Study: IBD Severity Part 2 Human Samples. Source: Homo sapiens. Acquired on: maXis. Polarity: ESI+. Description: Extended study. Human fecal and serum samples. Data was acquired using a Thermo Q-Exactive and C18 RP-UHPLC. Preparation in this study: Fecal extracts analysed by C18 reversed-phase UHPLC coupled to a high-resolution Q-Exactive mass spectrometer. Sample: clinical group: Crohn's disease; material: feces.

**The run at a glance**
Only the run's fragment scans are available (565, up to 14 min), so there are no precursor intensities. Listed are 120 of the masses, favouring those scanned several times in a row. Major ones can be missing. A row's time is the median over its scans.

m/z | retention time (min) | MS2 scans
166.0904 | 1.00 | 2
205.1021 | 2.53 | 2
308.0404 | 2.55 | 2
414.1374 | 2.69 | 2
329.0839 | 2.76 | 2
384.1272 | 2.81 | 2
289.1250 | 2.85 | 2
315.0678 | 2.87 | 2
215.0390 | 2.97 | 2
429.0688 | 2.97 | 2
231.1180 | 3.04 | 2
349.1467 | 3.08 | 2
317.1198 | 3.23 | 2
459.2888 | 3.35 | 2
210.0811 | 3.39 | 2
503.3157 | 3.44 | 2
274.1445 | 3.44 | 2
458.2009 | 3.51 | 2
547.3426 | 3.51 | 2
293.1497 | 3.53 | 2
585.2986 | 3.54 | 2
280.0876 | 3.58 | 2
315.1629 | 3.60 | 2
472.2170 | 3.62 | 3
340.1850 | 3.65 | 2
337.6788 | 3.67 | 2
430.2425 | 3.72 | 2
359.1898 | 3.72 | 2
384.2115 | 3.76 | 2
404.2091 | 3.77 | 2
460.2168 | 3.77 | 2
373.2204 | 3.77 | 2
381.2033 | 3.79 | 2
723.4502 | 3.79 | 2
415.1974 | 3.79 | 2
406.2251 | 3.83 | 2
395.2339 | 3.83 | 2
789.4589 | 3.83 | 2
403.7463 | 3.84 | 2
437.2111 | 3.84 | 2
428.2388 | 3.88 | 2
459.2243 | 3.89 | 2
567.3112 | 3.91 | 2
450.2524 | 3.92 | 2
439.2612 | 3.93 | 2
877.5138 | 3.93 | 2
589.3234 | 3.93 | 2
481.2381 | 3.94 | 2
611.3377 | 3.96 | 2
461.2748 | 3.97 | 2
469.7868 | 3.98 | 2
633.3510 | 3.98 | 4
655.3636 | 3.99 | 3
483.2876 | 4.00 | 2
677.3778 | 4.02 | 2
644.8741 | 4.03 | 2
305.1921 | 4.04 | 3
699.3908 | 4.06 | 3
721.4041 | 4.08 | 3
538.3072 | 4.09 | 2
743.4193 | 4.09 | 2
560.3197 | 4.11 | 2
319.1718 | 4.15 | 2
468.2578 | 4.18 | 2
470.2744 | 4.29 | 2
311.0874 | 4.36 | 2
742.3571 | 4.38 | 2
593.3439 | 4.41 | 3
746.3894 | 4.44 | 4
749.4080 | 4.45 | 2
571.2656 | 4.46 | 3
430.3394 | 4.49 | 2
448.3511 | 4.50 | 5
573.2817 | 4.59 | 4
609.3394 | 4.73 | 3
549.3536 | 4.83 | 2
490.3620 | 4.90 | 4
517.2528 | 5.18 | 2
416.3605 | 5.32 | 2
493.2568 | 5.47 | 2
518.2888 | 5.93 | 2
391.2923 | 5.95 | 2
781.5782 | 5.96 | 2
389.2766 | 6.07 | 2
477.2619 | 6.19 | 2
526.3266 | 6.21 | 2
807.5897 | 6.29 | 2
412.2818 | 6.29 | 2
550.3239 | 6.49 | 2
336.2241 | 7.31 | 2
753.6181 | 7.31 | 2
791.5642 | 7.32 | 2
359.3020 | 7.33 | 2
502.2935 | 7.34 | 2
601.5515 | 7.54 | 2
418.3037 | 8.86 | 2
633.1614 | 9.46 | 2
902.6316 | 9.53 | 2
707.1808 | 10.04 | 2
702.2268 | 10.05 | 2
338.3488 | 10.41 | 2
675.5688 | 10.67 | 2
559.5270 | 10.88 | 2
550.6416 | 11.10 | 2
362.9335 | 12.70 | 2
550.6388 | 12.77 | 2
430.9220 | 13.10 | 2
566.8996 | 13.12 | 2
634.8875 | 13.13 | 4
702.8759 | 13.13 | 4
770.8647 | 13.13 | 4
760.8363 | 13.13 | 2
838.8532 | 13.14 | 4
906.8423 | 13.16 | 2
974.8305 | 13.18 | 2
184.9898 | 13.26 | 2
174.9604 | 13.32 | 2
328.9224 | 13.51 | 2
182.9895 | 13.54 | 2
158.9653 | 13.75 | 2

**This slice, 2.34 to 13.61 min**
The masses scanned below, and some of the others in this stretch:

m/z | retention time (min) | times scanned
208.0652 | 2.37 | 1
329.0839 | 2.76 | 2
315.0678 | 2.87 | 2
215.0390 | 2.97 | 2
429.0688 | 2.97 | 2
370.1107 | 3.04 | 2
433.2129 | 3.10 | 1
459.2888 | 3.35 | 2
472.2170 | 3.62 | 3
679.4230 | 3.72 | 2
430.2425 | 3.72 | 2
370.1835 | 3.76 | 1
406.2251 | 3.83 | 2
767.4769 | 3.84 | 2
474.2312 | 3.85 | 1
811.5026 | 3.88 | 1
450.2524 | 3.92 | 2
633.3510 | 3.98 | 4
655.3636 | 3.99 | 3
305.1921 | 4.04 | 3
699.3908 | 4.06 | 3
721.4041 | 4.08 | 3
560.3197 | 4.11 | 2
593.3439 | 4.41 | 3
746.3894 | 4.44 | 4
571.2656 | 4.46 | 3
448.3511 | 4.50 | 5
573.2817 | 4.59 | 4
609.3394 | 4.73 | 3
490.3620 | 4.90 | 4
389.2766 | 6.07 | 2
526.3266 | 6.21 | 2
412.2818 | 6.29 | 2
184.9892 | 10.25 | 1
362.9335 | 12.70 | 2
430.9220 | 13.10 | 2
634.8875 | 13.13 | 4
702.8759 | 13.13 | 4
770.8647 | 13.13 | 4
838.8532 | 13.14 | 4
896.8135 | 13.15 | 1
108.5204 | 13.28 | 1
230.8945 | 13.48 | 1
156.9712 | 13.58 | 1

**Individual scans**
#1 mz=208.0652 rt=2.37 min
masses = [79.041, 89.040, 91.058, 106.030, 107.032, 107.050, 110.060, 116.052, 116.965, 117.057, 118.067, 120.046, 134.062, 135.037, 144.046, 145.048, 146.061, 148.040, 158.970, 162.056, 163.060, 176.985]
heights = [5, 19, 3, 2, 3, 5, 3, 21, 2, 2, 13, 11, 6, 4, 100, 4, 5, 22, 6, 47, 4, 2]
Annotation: Likely formula C7H13NO4S ([M+H]+, ion C7H14NO4S+). This scan alone may not settle the call. (p = 0.72).
Annotated peaks: m/z 162.056 C6H12NO2S+ (CH2O2 lost) | m/z 148.040 C5H10NO2S+ (C2H4O2 lost) | m/z 146.061 C6H12NOS+ (CH2O3 lost) | m/z 144.046 C6H10NOS+ (CH2O2 + H2O lost) | m/z 134.062 C5H12NOS+ (C2H2O3 lost) | m/z 120.046 C4H10NOS+ (C3H4O3 lost) | m/z 118.067 C5H12NS+ (C2H2O4 lost) | m/z 116.052 C5H10NS+ (C2H4O4 lost) | m/z 107.050 C7H7O+

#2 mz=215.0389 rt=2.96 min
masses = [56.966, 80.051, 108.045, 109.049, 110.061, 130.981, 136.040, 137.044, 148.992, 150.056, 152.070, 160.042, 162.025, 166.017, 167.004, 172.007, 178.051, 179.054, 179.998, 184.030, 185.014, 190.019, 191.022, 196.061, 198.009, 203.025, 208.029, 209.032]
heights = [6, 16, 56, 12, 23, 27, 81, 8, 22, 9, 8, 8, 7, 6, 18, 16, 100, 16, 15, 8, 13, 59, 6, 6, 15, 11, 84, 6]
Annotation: Reads as calcium adduct ion (CaC8H14NOCl+). (p = 0.61)

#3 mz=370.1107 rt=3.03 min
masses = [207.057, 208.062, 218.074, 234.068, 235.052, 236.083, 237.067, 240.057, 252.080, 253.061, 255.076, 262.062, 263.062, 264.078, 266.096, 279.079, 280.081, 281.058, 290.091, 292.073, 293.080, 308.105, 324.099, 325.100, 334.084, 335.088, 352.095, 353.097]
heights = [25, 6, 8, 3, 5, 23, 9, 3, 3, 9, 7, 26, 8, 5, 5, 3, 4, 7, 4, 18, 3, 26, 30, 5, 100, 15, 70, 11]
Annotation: Reads as iron adduct ion (FeC16H26O6+). (p = 0.78)

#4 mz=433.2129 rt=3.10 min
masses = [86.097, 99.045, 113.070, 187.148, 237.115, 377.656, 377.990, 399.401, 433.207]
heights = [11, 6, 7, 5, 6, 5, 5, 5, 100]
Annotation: Tentative composition C26H29N2O4+. (p = 0.55).
Annotated peaks: m/z 433.207 C26H29N2O4+ (precursor) | m/z 187.148 C14H19+ | m/z 113.070 C5H9N2O+ | m/z 99.045 C5H7O2+ | m/z 86.097 C5H12N+
Possible structures for C26H28N2O4 [M+H]+ (probability): COc1ccc(C(=C(c2ccccc2)[N+](=O)[O-])c2ccc(OCCCN(C)C)cc2)cc1 (43%) | other (57%)

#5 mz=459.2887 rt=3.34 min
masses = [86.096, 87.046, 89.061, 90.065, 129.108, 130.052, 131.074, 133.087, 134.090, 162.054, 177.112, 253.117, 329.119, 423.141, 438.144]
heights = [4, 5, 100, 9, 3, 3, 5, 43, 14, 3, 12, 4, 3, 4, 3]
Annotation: Likely decaethylene glycol, OCCOCCOCCOCCOCCOCCOCCOCCOCCOCCO (C20H42O11, [M+H]+). (p = 0.85).
Annotated peaks: m/z 177.112 C8H17O4+ (piece *CCOCCOCCOCCO) | m/z 89.061 C4H9O2+ (piece *CCOCCO)
Possible structures for C20H42O11 [M+H]+ (probability): decaethylene glycol, OCCOCCOCCOCCOCCOCCOCCOCCOCCOCCO (85%) | other (15%)

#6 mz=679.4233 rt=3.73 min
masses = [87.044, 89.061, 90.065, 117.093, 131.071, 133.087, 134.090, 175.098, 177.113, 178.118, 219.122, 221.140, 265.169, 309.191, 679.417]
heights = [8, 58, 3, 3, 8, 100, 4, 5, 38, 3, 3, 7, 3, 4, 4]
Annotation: Tentatively HO-PEG15-OH, OCCOCCOCCOCCOCCOCCOCCOCCOCCOCCOCCOCCOCCOCCOCCO (C30H62O16, [M+H]+). (p = 0.69). Likely class: Organooxygen compounds.
Annotated peaks: m/z 309.191 C14H29O7+ | m/z 221.140 C10H21O5+ | m/z 177.113 C8H17O4+ | m/z 133.087 C6H13O3+ | m/z 131.071 C6H11O3+ | m/z 89.061 C4H9O2+ | m/z 87.044 C4H7O2+
Possible structures for C30H62O16 [M+H]+ (probability): HO-PEG15-OH, OCCOCCOCCOCCOCCOCCOCCOCCOCCOCCOCCOCCOCCOCCOCCO (69%) | other (31%)

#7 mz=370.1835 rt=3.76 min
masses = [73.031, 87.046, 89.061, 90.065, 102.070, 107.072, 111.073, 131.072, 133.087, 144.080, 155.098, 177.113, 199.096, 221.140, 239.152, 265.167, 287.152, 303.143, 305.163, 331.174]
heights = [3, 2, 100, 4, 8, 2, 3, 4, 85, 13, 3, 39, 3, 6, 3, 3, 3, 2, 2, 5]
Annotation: Composition C18H28NO7+; not identified further. (p = 0.99).
Annotated peaks: m/z 331.174 C16H27O7+ (C2HN lost) | m/z 177.113 C8H17O4+ (C10H11NO3 lost) | m/z 89.061 C4H9O2+

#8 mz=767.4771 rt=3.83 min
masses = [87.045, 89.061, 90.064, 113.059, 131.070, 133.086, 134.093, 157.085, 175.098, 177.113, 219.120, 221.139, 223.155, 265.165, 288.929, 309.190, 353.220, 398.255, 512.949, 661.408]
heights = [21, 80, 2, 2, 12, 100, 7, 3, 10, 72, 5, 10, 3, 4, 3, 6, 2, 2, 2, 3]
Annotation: Tentatively HO-PEG17-OH, OCCOCCOCCOCCOCCOCCOCCOCCOCCOCCOCCOCCOCCOCCOCCOCCOCCO (C34H70O18, [M+H]+). (p = 0.54). Likely class: Organooxygen compounds.
Annotated peaks: m/z 309.190 C14H29O7+ | m/z 221.139 C10H21O5+ | m/z 219.120 C10H19O5+ | m/z 175.098 C8H15O4+ | m/z 133.086 C6H13O3+ | m/z 131.070 C6H11O3+ | m/z 89.061 C4H9O2+ | m/z 87.045 C4H7O2+
Possible structures for C34H70O18 [M+H]+ (probability): HO-PEG17-OH, OCCOCCOCCOCCOCCOCCOCCOCCOCCOCCOCCOCCOCCOCCOCCOCCOCCO (54%) | other (46%)

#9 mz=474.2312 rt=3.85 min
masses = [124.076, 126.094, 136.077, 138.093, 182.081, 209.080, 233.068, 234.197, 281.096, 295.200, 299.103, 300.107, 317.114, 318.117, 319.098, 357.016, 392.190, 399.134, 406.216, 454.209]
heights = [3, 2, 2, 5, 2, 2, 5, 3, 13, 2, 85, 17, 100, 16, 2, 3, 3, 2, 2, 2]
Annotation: Tentative composition C24H32N3O7+. (p = 0.73).
Annotated peaks: m/z 281.096 C21H13O+ | m/z 233.068 C15H9N2O+

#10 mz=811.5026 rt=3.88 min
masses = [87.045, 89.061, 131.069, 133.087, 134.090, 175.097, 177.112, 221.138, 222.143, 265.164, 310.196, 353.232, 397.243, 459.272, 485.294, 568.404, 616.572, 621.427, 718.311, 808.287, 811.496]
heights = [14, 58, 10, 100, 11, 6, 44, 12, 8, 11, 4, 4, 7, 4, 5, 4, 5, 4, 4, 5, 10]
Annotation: Likely formula C36H74O19 ([M+H]+, ion C36H75O19+). (p = 0.70). Likely class: Organooxygen compounds.
Annotated peaks: m/z 485.294 C22H45O11+ | m/z 459.272 C20H43O11+ | m/z 397.243 C18H37O9+ | m/z 265.164 C12H25O6+ | m/z 221.138 C10H21O5+ | m/z 177.112 C8H17O4+ | m/z 175.097 C8H15O4+ | m/z 133.087 C6H13O3+ | m/z 131.069 C6H11O3+ | m/z 89.061 C4H9O2+ | m/z 87.045 C4H7O2+
Possible structures for C36H74O19 [M+H]+ (probability): OCCOCCOCCOCCOCCOCCOCCOCCOCCOCCOCCOCCOCCOCCOCCOCCOCCOCCO (44%) | other (56%)

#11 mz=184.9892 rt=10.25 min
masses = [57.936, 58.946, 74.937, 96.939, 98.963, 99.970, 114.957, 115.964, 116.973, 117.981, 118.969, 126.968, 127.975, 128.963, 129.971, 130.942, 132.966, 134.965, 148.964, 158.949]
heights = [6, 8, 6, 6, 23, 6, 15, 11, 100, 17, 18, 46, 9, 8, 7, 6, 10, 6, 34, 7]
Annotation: Likely inorganic or metal-containing ion. (p = 0.80)

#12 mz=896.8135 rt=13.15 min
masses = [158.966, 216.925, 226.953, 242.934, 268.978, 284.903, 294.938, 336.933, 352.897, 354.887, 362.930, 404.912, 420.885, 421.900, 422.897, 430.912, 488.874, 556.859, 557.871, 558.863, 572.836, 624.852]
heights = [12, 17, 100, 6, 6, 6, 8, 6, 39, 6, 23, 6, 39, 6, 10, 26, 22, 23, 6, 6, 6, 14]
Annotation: Reads as salt cluster ion (C12H12O24ClNa14+). (p = 0.59)

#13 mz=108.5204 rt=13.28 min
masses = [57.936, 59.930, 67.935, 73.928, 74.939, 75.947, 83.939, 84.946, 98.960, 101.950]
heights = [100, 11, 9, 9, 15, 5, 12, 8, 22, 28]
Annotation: Likely inorganic or metal-containing ion. (p = 0.80)

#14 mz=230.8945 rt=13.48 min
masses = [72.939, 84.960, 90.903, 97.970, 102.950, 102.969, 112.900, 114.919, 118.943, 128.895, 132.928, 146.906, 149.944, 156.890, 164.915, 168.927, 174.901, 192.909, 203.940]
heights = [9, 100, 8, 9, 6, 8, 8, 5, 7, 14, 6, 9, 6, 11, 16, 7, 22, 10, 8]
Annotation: Likely inorganic or metal-containing ion. (p = 0.80)

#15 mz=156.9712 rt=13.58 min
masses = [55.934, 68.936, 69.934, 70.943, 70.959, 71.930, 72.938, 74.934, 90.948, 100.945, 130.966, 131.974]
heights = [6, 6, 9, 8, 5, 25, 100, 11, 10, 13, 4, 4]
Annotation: Likely inorganic or metal-containing ion. (p = 0.80)

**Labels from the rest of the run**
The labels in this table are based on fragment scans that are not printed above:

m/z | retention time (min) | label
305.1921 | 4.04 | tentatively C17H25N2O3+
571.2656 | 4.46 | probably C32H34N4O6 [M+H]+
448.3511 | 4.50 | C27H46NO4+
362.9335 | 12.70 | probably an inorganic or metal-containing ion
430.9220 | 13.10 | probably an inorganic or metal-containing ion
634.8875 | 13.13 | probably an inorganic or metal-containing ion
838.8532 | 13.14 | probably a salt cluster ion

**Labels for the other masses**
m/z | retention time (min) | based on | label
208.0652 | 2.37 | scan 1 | probably C7H13NO4S [M+H]+
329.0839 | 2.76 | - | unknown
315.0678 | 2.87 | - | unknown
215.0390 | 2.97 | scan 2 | probably a calcium adduct ion
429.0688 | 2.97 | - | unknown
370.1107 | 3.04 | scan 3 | probably an iron adduct ion
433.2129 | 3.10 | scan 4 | tentatively C26H29N2O4+
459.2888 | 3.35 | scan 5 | likely decaethylene glycol, C20H42O11 [M+H]+, usually a lab contaminant
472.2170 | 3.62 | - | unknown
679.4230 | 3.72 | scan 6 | tentatively HO-PEG15-OH, C30H62O16 [M+H]+, usually a lab contaminant
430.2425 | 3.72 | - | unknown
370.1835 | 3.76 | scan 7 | C18H28NO7+
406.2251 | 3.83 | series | likely an ethoxylated polymer, in a series 44.026 Da apart in neutral mass
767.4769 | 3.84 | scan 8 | tentatively HO-PEG17-OH, C34H70O18 [M+H]+, usually a lab contaminant
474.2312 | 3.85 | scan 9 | tentatively C24H32N3O7+
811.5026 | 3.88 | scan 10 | probably C36H74O19 [M+H]+, in a PEG-type series, so probably a contaminant
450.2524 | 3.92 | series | likely an ethoxylated polymer, in a series 44.026 Da apart in neutral mass
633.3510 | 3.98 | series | likely an ethoxylated polymer, in a series 44.026 Da apart in neutral mass
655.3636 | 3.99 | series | likely an ethoxylated polymer, in a series 44.026 Da apart in neutral mass
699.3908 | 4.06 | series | likely an ethoxylated polymer, in a series 44.026 Da apart in neutral mass
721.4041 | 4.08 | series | likely an ethoxylated polymer, in a series 44.026 Da apart in neutral mass
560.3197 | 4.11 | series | likely an ethoxylated polymer, in a series 44.026 Da apart in neutral mass
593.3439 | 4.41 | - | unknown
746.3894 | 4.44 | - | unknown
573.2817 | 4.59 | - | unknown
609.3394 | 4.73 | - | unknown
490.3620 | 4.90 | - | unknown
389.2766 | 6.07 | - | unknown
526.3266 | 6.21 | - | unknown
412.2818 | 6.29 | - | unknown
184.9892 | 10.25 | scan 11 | probably an inorganic or metal-containing ion
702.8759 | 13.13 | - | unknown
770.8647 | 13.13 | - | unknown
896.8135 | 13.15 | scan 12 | probably a salt cluster ion
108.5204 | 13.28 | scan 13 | probably an inorganic or metal-containing ion
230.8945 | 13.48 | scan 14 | probably an inorganic or metal-containing ion
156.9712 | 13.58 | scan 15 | probably an inorganic or metal-containing ion